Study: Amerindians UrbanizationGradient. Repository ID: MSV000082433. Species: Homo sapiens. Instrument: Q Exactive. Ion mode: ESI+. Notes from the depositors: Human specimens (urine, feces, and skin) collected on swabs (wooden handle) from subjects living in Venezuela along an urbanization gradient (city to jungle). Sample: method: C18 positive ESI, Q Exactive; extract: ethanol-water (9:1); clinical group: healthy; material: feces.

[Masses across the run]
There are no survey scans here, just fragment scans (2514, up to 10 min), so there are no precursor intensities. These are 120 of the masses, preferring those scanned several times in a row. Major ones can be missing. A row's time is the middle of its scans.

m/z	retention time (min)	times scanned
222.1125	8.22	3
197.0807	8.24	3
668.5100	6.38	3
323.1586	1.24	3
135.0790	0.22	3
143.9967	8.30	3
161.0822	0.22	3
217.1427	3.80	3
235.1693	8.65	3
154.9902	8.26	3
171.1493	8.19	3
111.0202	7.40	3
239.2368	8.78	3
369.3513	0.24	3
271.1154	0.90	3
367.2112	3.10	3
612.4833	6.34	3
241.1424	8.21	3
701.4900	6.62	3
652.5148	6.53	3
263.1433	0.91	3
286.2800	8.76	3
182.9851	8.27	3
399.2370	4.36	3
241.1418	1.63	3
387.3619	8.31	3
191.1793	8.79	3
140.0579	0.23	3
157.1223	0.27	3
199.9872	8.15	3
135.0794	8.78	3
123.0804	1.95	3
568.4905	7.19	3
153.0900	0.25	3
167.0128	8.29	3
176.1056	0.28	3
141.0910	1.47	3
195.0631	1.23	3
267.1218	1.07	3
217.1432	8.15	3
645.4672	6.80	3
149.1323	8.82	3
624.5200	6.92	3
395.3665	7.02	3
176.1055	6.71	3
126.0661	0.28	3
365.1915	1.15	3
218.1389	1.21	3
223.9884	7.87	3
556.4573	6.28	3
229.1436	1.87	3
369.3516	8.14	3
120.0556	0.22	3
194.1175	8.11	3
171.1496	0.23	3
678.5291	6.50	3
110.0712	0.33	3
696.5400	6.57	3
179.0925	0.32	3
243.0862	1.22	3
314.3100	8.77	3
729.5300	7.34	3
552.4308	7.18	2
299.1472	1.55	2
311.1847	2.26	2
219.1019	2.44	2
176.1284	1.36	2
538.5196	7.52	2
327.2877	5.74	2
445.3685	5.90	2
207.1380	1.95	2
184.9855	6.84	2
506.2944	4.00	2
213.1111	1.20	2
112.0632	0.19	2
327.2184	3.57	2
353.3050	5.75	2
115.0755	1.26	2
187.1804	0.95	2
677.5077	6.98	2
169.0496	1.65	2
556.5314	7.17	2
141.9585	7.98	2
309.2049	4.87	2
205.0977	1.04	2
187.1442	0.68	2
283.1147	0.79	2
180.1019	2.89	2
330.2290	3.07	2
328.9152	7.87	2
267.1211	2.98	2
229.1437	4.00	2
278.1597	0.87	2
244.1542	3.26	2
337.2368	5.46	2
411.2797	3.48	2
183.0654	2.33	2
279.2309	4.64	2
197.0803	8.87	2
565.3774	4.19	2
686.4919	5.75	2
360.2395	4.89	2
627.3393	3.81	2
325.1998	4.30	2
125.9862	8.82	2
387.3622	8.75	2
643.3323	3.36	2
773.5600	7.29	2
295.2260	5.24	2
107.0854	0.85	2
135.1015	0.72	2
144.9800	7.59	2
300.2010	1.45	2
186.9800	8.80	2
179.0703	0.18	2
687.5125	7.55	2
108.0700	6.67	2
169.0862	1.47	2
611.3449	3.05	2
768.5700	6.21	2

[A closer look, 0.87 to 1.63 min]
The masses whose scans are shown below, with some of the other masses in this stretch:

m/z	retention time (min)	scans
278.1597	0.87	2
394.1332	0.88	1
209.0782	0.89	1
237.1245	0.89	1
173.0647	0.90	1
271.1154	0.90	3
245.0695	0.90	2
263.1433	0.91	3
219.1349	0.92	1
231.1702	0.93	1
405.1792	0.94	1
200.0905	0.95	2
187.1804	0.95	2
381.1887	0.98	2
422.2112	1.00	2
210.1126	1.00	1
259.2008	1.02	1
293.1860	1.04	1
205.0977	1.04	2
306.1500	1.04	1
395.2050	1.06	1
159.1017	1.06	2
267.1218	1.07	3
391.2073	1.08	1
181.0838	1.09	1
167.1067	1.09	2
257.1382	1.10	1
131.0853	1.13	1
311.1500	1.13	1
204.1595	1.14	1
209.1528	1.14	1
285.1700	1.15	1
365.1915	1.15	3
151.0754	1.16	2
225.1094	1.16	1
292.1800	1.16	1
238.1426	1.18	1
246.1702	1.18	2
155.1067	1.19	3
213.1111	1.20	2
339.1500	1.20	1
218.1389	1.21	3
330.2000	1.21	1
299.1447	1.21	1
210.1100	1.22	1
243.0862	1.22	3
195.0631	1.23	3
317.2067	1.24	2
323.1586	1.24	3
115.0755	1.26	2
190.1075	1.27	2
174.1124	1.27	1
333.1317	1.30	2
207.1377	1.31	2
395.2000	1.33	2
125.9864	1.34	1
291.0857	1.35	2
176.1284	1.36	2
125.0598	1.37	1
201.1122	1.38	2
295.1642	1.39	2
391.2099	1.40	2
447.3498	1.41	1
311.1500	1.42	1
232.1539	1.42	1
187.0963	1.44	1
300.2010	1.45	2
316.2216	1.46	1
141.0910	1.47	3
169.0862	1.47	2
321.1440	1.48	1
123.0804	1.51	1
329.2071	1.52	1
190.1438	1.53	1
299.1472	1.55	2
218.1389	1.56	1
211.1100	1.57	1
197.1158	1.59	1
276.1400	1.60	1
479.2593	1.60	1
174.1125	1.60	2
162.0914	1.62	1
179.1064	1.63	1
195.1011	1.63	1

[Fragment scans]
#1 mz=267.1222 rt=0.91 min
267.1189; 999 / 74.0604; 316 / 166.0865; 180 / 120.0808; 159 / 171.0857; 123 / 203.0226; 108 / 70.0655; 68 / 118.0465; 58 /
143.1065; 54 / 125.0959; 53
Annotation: Low-mass fragments fit 120.0808 C8H10N+, 74.0604 C3H8NO+, 70.0655 C4H8N+. No formula scored well. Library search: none.

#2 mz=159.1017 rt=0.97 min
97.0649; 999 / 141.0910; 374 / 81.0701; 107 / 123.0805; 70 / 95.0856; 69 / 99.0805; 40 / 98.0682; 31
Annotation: C8H15O3+; most likely C8H14O3 as [M+H]+. No structure assigned.
Assigned peaks:
81.0701 = C6H9+ (C2H6O3 lost)
95.0856 = C7H11+ (CH2O2 + H2O lost)
97.0649 = C6H9O+ (C2H6O2 lost)
141.0910 = C8H13O2+ (H2O lost)

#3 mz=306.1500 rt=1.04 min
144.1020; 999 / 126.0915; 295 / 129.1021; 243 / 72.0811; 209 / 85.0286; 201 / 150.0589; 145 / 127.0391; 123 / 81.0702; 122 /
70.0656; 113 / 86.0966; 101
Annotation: Low-mass fragments fit 144.1020 C7H14NO2+, 127.0391 C6H7O3+, 126.0915 C7H12NO+, 86.0966 C5H12N+, 85.0286 C4H5O2+, 81.0702 C6H9+, 72.0811 C4H10N+, 70.0656 C4H8N+. Ranked ion formulas (unconfirmed): C20H20NO2+, score 0.13. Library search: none.

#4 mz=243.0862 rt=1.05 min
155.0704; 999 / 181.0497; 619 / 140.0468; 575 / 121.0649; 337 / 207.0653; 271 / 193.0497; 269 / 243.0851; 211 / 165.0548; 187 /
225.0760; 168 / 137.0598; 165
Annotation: C11H15O6+; most likely C11H14O6 as [M+H]+. No structure assigned. Likely class: Organooxygen compounds.
Assigned peaks:
121.0649 = C8H9O+
137.0598 = C8H9O2+
140.0468 = C7H8O3+•
155.0704 = C8H11O3+ (C3H4O3 lost)
165.0548 = C9H9O3+ (C2H6O3 lost)
181.0497 = C9H9O4+ (C2H6O2 lost)
193.0497 = C10H9O4+
207.0653 = C11H11O4+ (2 H2O lost)
225.0760 = C11H13O5+ (H2O lost)
243.0851 = precursor
Possible structures for C11H14O6 [M+H]+ (probability):
48% 2,3-dihydroxy-1-(4-hydroxy-3,5-dimethoxyphenyl)propan-1-one, COc1cc(C(=O)C(O)CO)cc(OC)c1O
4% methyl 2-hydroxy-2-(4-hydroxy-3,5-dimethoxyphenyl)acetate, COC(=O)C(O)c1cc(OC)c(O)c(OC)c1
48% other

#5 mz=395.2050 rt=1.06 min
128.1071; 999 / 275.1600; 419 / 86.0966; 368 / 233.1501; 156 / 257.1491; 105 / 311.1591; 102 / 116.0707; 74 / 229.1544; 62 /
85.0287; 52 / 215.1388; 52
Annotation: Tentative composition C16H31N2O9+.
Assigned peaks:
85.0287 = C4H5O2+
86.0966 = C5H12N+
116.0707 = C5H10NO2+
128.1071 = C7H14NO+
215.1388 = C10H19N2O3+
229.1544 = C11H21N2O3+
233.1501 = C10H21N2O4+
257.1491 = C12H21N2O4+
275.1600 = C12H23N2O5+
311.1591 = C15H23N2O5+

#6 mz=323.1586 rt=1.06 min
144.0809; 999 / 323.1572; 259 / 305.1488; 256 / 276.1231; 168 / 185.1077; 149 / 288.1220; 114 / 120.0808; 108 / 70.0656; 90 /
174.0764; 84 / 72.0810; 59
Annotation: C16H23N2O5+; most likely C16H22N2O5 as [M+H]+. No structure assigned.
Assigned peaks:
70.0656 = C4H8N+
72.0810 = C4H10N+
120.0808 = C8H10N+
144.0809 = C10H10N+
174.0764 = C7H12NO4+
185.1077 = C12H13N2+
276.1231 = C15H18NO4+ (CH5NO lost)
288.1220 = C16H18NO4+ (H2O + NH3 lost)
305.1488 = C16H21N2O4+ (H2O lost)
323.1572 = precursor

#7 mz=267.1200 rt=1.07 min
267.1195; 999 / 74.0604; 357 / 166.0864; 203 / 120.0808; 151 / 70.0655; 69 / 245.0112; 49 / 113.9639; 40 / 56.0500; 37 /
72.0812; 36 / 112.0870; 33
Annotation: Low-mass fragments fit 120.0808 C8H10N+, 112.0870 C5H10N3+, 74.0604 C3H8NO+, 72.0812 C4H10N+, 70.0655 C4H8N+, 56.0500 C3H6N+. Ranked ion formulas (unconfirmed): C10H15N6O3+, score 0.24. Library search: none.

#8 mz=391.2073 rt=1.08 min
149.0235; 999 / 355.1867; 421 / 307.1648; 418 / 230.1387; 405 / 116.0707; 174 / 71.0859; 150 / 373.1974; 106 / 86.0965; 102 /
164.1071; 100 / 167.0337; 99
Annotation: Tentative composition C17H31N2O8+. This spectrum alone may not be enough to confirm it.
Assigned peaks:
71.0859 = C5H11+
86.0965 = C5H12N+
116.0707 = C5H10NO2+
149.0235 = C8H5O3+
164.1071 = C10H14NO+
167.0337 = C8H7O4+
230.1387 = C11H20NO4+
307.1648 = C16H23N2O4+
355.1867 = C17H27N2O6+ (2 H2O lost)
373.1974 = C17H29N2O7+ (H2O lost)

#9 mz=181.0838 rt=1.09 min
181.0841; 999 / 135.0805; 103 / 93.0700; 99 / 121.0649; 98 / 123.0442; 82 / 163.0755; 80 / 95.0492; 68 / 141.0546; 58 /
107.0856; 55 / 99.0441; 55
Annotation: Comes out with scan 2, and together they fit one molecule, C8H14O3, as [M+H]+ there and [M+Na]+ here. From this scan alone: Low-mass fragments fit 123.0442 C7H7O2+, 99.0441 C5H7O2+. No formula scored well. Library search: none.

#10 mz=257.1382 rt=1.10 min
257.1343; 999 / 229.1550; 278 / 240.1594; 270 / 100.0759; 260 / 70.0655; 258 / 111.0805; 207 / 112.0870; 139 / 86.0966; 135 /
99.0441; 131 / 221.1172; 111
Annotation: Precursor loses 2 H2O to 221.1172, C6H10O4 to 111.0805. Low-mass fragments fit 112.0870 C5H10N3+, 111.0805 C7H11O+, 100.0759 C5H10NO+, 99.0441 C5H7O2+, 86.0966 C5H12N+, 70.0655 C4H8N+. No formula scored well. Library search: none.

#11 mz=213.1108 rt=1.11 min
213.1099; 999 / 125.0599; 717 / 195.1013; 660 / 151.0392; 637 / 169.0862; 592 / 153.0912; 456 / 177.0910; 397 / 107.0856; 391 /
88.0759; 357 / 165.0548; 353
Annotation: Precursor loses H2O to 195.1013, 2 H2O to 177.0910. Low-mass fragments fit 125.0599 C7H9O2+, 107.0856 C8H11+, 88.0759 C4H10NO+. No formula scored well. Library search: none.

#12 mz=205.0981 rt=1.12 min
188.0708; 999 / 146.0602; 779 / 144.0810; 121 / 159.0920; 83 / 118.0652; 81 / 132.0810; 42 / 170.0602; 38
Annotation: Putatively Tryptophan (C11H12N2O2, [M+H]+): NC(Cc1c[nH]c2ccccc12)C(=O)O Alternative with the same formula: O=C(O)CNCc1c[nH]c2ccccc12. Class: Organoheterocyclic compounds > Indoles and derivatives.
Assigned peaks:
118.0652 = C8H8N+ (C3H5NO2 lost)
132.0810 = C9H10N+ (C2H3NO2 lost)
144.0810 = C10H10N+ (CH3NO2 lost)
146.0602 = C9H8NO+ (C2H5NO lost)
159.0920 = C10H11N2+ (CH2O2 lost)
170.0602 = C11H8NO+ (H2O + NH3 lost)
188.0708 = C11H10NO2+ (NH3 lost)

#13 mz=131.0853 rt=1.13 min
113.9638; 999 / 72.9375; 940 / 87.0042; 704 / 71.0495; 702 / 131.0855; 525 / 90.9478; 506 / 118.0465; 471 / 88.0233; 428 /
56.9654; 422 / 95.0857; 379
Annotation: No formula scored well. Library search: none.

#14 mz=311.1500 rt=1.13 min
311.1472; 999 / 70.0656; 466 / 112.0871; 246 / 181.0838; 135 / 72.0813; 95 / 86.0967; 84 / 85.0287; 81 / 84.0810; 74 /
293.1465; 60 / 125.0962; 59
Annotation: Ranked ion formulas (unconfirmed): C17H19N4O2+, score 0.54. The first would be C17H18N4O2 as [M+H]+. Under C17H19N4O2+: assigned ions: 112.0871 C5H10N3+, 86.0967 C5H12N+, 85.0287 C4H5O2+, 84.0810 C5H10N+, 72.0813 C4H10N+, 70.0656 C4H8N+. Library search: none.

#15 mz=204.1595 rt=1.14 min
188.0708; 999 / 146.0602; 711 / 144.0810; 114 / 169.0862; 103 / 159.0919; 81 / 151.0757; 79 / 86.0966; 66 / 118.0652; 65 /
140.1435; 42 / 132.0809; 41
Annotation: Ion formula C10H22NO3+; adduct and structure open. This scan alone may not settle the call. Much of the strong signal is not assigned to this ion.

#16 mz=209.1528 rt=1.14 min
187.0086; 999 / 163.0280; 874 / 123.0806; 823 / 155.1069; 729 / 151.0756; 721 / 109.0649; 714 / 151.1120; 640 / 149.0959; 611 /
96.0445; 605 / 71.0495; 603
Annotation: C13H21O2+; most likely C13H20O2 as [M+H]+. No structure assigned.
Assigned peaks:
71.0495 = C4H7O+
109.0649 = C7H9O+
149.0959 = C10H13O+ (C3H8O lost)
151.0756 = C9H11O2+ (C4H10 lost)
151.1120 = C10H15O+ (C3H6O lost)
155.1069 = C9H15O2+ (C4H6 lost)
Possible structures for C13H20O2 [M+H]+ (probability):
8% CC(=O)C=CC12OC1(C)CCCC2(C)C
6% hydroxy-beta-ionone, CC(=O)C=CC1=C(C)CC(O)CC1(C)C
86% other

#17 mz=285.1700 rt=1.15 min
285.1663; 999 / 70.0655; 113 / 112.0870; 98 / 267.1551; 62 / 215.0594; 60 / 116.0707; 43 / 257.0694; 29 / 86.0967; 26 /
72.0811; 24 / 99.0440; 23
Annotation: Low-mass fragments fit 112.0870 C5H10N3+, 86.0967 C5H12N+, 72.0811 C4H10N+, 70.0655 C4H8N+. No formula scored well. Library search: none.

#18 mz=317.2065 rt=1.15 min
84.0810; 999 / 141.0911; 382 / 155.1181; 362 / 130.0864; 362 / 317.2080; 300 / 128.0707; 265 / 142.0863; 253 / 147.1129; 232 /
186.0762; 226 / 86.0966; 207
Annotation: Tentative composition C15H29N2O5+.
Assigned peaks:
84.0810 = C5H10N+
86.0966 = C5H12N+
128.0707 = C6H10NO2+
130.0864 = C6H12NO2+
141.0911 = C8H13O2+
142.0863 = C7H12NO2+
147.1129 = C6H15N2O2+
155.1181 = C8H15N2O+
186.0762 = C8H12NO4+
317.2080 = precursor
Possible structures for C15H28N2O5 [M+H]+ (probability):
9% 9-[[(1S)-5-amino-1-carboxypentyl]amino]-9-oxononanoic acid, NCCCCC(NC(=O)CCCCCCCC(=O)O)C(=O)O (in silico)
4% 9-[[(5S)-5-amino-5-carboxypentyl]amino]-9-oxononanoic acid, NC(CCCCNC(=O)CCCCCCCC(=O)O)C(=O)O
87% other

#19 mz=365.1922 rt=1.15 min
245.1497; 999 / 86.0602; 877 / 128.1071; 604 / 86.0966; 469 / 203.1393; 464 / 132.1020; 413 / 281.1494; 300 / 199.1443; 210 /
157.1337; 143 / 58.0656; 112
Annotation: C15H29N2O8+; most likely C15H28N2O8 as [M+H]+. No structure assigned. Likely class: Carboxylic acids and derivatives.
Assigned peaks:
58.0656 = C3H8N+
86.0602 = C4H8NO+
86.0966 = C5H12N+
128.1071 = C7H14NO+
132.1020 = C6H14NO2+
157.1337 = C8H17N2O+
199.1443 = C10H19N2O2+
203.1393 = C9H19N2O3+
245.1497 = C11H21N2O4+
281.1494 = C14H21N2O4+

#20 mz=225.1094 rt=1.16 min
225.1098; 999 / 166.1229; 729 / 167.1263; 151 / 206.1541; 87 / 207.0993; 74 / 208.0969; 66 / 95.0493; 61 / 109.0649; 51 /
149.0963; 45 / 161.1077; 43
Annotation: Tentative composition C10H18NaO4+.

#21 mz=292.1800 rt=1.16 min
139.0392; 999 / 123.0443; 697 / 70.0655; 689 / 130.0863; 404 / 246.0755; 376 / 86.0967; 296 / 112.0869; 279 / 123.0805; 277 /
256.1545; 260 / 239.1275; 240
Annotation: Low-mass fragments fit 130.0863 C6H12NO2+, 112.0869 C5H10N3+, 86.0967 C5H12N+, 70.0655 C4H8N+. No formula scored well. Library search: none.

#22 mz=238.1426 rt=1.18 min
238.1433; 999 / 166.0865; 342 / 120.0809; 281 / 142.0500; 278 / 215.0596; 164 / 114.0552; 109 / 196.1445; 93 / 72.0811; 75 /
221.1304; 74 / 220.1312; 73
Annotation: C13H20NO3+; most likely C13H19NO3 as [M+H]+. No structure assigned. This scan alone may not settle the call.
Assigned peaks:
72.0811 = C4H10N+
114.0552 = C5H8NO2+
120.0809 = C8H10N+
142.0500 = C6H8NO3+ (C7H12 lost)
166.0865 = C9H12NO2+ (C4H8O lost)
238.1433 = precursor

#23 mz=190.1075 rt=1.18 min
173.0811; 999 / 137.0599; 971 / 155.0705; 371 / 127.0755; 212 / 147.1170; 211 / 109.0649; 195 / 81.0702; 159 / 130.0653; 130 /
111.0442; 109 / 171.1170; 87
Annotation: Ion formula C8H16NO4+; adduct and structure open.
Assigned peaks:
81.0702 = C6H9+
109.0649 = C7H9O+
111.0442 = C6H7O2+
127.0755 = C7H11O2+ (CH5NO2 lost)
137.0599 = C8H9O2+ (2 H2O + NH3 lost)
155.0705 = C8H11O3+ (H2O + NH3 lost)
173.0811 = C8H13O4+ (NH3 lost)

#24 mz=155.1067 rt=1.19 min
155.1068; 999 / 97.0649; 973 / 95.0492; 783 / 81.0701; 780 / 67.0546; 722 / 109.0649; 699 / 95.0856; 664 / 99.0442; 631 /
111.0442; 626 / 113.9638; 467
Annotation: Ion formula C9H15O2+; adduct and structure open.
Assigned peaks:
67.0546 = C5H7+ (C4H8O2 lost)
81.0701 = C6H9+ (C3H6O2 lost)
95.0492 = C6H7O+ (C3H8O lost)
95.0856 = C7H11+ (C2H4O2 lost)
97.0649 = C6H9O+ (C3H6O lost)
99.0442 = C5H7O2+ (C4H8 lost)
109.0649 = C7H9O+ (C2H6O lost)
111.0442 = C6H7O2+ (C3H8 lost)
155.1068 = precursor

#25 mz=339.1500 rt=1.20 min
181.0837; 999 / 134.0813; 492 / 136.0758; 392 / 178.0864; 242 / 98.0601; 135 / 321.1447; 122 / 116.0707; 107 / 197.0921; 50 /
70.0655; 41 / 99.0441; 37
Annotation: Low-mass fragments fit 136.0758 C8H10NO+, 134.0813 C5H12NO3+, 116.0707 C5H10NO2+, 98.0601 C5H8NO+. No formula scored well. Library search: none.

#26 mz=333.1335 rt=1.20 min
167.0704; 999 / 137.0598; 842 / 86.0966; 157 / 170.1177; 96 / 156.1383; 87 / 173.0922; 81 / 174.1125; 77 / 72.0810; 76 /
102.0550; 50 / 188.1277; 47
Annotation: Possibly a dimer of the ion at 167.0704. Low-mass fragments fit 173.0922 C7H13N2O3+, 170.1177 C9H16NO2+, 156.1383 C9H18NO+, 102.0550 C4H8NO2+, 86.0966 C5H12N+, 72.0810 C4H10N+. Ranked ion formulas (unconfirmed): C10H27N2O6P2+, score 0.36. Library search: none.

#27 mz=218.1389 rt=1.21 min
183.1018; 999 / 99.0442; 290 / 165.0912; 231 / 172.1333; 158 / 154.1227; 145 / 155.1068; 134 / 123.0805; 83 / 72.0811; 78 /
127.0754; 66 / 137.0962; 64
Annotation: Ion formula C10H20NO4+; adduct and structure open.
Assigned peaks:
99.0442 = C5H7O2+
127.0754 = C7H11O2+ (C3H9NO2 lost)
137.0962 = C9H13O+
154.1227 = C9H16NO+ (CH2O2 + H2O lost)
155.1068 = C9H15O2+ (CH5NO2 lost)
165.0912 = C10H13O2+ (2 H2O + NH3 lost)
172.1333 = C9H18NO2+ (CH2O2 lost)
183.1018 = C10H15O3+ (H2O + NH3 lost)

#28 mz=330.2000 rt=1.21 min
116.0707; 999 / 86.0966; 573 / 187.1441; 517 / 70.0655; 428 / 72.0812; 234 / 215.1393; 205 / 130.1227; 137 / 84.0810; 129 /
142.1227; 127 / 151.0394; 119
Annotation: C15H28N3O5+; most likely C15H27N3O5 as [M+H]+. No structure assigned. Likely class: Carboxylic acids and derivatives.
Assigned peaks:
70.0655 = C4H8N+
72.0812 = C4H10N+
84.0810 = C5H10N+
86.0966 = C5H12N+
116.0707 = C5H10NO2+
130.1227 = C7H16NO+
142.1227 = C8H16NO+
151.0394 = C8H7O3+
187.1441 = C9H19N2O2+
215.1393 = C10H19N2O3+
Possible structures for C15H27N3O5 [M+H]+ (probability):
17% Thr-Ile-Pro, CCC(C)C(NC(=O)C(N)C(C)O)C(=O)N1CCCC1C(=O)O
9% Thr-Leu-Pro, CC(C)CC(NC(=O)C(N)C(C)O)C(=O)N1CCCC1C(=O)O
74% other

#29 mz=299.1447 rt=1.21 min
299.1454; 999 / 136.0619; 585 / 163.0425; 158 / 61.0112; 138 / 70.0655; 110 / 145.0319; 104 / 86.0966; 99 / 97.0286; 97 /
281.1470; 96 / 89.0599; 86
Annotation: Low-mass fragments fit 136.0619 C5H6N5+, 97.0286 C5H5O2+, 89.0599 C4H9O2+, 86.0966 C5H12N+, 70.0655 C4H8N+. No formula scored well. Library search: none.

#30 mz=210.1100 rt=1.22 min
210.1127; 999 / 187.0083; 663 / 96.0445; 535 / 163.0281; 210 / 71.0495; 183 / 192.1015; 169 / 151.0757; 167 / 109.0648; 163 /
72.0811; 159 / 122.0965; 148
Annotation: Low-mass fragments fit 72.0811 C4H10N+, 71.0495 C4H7O+. No formula scored well. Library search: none.

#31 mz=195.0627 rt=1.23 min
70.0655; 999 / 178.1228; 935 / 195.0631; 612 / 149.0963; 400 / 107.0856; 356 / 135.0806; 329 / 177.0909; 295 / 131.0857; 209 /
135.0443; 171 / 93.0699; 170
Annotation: Low-mass fragments fit 93.0699 C7H9+. No formula scored well. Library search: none.

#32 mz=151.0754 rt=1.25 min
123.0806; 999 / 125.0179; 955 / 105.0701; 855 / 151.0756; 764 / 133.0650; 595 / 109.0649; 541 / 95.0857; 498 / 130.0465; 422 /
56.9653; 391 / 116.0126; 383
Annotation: Ion formula C9H11O2+; adduct and structure open.
Assigned peaks:
95.0857 = C7H11+ (C2O2 lost)
105.0701 = C8H9+ (CH2O2 lost)
109.0649 = C7H9O+ (C2H2O lost)
133.0650 = C9H9O+ (H2O lost)
151.0756 = precursor

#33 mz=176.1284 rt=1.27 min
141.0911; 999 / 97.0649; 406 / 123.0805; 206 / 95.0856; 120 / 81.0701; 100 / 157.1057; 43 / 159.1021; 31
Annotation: C8H18NO3+; most likely C8H14O3 as [M+NH4]+. No structure assigned.
Assigned peaks:
81.0701 = C6H9+
95.0856 = C7H11+
97.0649 = C6H9O+
141.0911 = C8H13O2+ (H2O + NH3 lost)

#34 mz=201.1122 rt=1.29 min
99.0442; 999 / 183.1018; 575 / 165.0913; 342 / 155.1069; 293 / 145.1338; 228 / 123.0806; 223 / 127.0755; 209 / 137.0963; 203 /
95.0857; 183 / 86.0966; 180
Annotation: The ion is best explained as C10H17O4+.
Assigned peaks:
95.0857 = C7H11+
99.0442 = C5H7O2+
127.0755 = C7H11O2+ (C3H6O2 lost)
137.0963 = C9H13O+ (CH2O2 + H2O lost)
155.1069 = C9H15O2+ (CH2O2 lost)
165.0913 = C10H13O2+ (2 H2O lost)
183.1018 = C10H15O3+ (H2O lost)

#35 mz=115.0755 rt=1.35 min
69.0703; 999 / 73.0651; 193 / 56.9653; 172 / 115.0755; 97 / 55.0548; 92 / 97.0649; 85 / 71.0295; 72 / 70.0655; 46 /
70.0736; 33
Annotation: C6H11O2+; most likely C6H10O2 as [M+H]+. No structure assigned. Likely class: Lactones.
Assigned peaks:
55.0548 = C4H7+ (C2H4O2 lost)
69.0703 = C5H9+ (CH2O2 lost)
73.0651 = C4H9O+ (C2H2O lost)
97.0649 = C6H9O+ (H2O lost)
115.0755 = precursor
Possible structures for C6H10O2 [M+H]+ (probability):
26% Caprolactone, O=C1CCCCCO1
5% 5-Hexanolide, CC1CCCC(=O)O1
4% Gamma-Caprolactone, CCC1CCC(=O)O1
65% other

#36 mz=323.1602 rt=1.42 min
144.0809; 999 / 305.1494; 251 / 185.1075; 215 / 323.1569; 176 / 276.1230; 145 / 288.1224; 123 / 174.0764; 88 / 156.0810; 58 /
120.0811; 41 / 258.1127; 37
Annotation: C16H23N2O5+; most likely C16H22N2O5 as [M+H]+. No structure assigned.
Assigned peaks:
120.0811 = C8H10N+
144.0809 = C10H10N+
156.0810 = C11H10N+
174.0764 = C7H12NO4+
185.1075 = C12H13N2+
276.1230 = C15H18NO4+ (CH5NO lost)
288.1224 = C16H18NO4+ (H2O + NH3 lost)
305.1494 = C16H21N2O4+ (H2O lost)
323.1569 = precursor
Possible structures for C16H22N2O5 [M+H]+ (probability):
7% OCC1OC(O)C(NCCc2c[nH]c3ccccc23)C(O)C1O (in silico)
6% NCCc1cn(C2OC(CO)C(O)C(O)C2O)c2ccccc12
3% OCC1OC(NCCc2c[nH]c3ccccc23)C(O)C(O)C1O (in silico)
84% other

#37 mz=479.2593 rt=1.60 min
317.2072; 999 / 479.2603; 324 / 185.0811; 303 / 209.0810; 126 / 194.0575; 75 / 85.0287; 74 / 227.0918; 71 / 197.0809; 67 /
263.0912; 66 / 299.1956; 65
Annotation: Precursor loses C6H10O5 to 317.2072. Low-mass fragments fit 85.0287 C4H5O2+. No formula scored well. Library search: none.

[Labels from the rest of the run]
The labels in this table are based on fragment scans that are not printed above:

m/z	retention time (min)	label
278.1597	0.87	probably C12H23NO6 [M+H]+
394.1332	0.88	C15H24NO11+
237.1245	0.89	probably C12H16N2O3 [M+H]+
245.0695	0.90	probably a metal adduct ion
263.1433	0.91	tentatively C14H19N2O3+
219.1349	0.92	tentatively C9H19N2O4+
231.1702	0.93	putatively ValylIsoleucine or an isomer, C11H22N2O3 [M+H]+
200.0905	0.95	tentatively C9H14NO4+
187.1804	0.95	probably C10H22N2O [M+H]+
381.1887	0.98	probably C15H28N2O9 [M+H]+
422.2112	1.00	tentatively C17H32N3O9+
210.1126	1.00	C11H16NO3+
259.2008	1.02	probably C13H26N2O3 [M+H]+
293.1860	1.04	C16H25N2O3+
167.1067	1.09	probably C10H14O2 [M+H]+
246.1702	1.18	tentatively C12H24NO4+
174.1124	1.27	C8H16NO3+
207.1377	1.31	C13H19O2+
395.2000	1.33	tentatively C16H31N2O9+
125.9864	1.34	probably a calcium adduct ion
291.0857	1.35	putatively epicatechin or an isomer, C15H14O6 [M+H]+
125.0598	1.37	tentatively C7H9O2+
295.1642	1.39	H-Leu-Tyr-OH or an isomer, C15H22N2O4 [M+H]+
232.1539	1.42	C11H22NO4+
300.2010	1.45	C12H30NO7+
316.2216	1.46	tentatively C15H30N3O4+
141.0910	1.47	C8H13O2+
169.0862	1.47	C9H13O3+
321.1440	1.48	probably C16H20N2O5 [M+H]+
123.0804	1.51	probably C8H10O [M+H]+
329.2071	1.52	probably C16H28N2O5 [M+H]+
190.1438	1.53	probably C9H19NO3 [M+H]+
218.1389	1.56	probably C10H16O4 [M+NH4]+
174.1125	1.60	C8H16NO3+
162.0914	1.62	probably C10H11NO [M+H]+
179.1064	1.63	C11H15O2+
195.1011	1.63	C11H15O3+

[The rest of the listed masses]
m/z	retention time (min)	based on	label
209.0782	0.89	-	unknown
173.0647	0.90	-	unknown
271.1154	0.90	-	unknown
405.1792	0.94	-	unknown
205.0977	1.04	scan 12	putatively Tryptophan or an isomer, C11H12N2O2 [M+H]+
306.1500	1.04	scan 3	unknown
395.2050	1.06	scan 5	tentatively C16H31N2O9+
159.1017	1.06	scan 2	probably C8H14O3 [M+H]+
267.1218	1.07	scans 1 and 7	unknown
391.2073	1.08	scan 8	tentatively C17H31N2O8+
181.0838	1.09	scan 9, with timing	probably [M+Na]+ of the molecule that gives 159.1017 (C8H14O3)
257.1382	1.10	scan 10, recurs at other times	unknown (perhaps background, or a peak's tail)
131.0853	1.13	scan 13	unknown
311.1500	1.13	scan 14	unknown
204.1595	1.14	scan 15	probably C10H22NO3+ (the spectrum may be mixed)
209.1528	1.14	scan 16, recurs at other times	probably C13H20O2 [M+H]+ (perhaps background, or a peak's tail)
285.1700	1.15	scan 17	unknown
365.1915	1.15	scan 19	probably C15H28N2O8 [M+H]+
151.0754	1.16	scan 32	C9H11O2+
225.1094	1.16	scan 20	tentatively C10H18NaO4+
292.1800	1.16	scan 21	unknown
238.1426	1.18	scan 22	probably C13H19NO3 [M+H]+
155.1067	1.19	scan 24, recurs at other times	C9H15O2+ (perhaps background, or a peak's tail)
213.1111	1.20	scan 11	unknown
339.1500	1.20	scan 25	unknown
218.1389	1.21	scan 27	C10H20NO4+
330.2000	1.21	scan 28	probably C15H27N3O5 [M+H]+
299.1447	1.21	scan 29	unknown
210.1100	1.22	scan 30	unknown
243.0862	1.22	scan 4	probably C11H14O6 [M+H]+
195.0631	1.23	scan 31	unknown
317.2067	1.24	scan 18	tentatively C15H29N2O5+
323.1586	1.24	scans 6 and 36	probably C16H22N2O5 [M+H]+
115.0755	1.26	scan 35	probably C6H10O2 [M+H]+
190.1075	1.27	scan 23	C8H16NO4+
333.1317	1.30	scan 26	unknown
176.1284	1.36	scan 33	probably C8H14O3 [M+NH4]+
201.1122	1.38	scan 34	C10H17O4+
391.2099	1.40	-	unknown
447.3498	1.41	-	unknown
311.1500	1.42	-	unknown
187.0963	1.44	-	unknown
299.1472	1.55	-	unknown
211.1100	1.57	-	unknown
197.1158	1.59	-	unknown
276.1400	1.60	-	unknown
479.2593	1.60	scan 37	unknown

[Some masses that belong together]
- At 1.06 min, 2 masses probably come from one molecule, C8H14O3: 159.1017 [M+H]+ and 181.0838 [M+Na]+.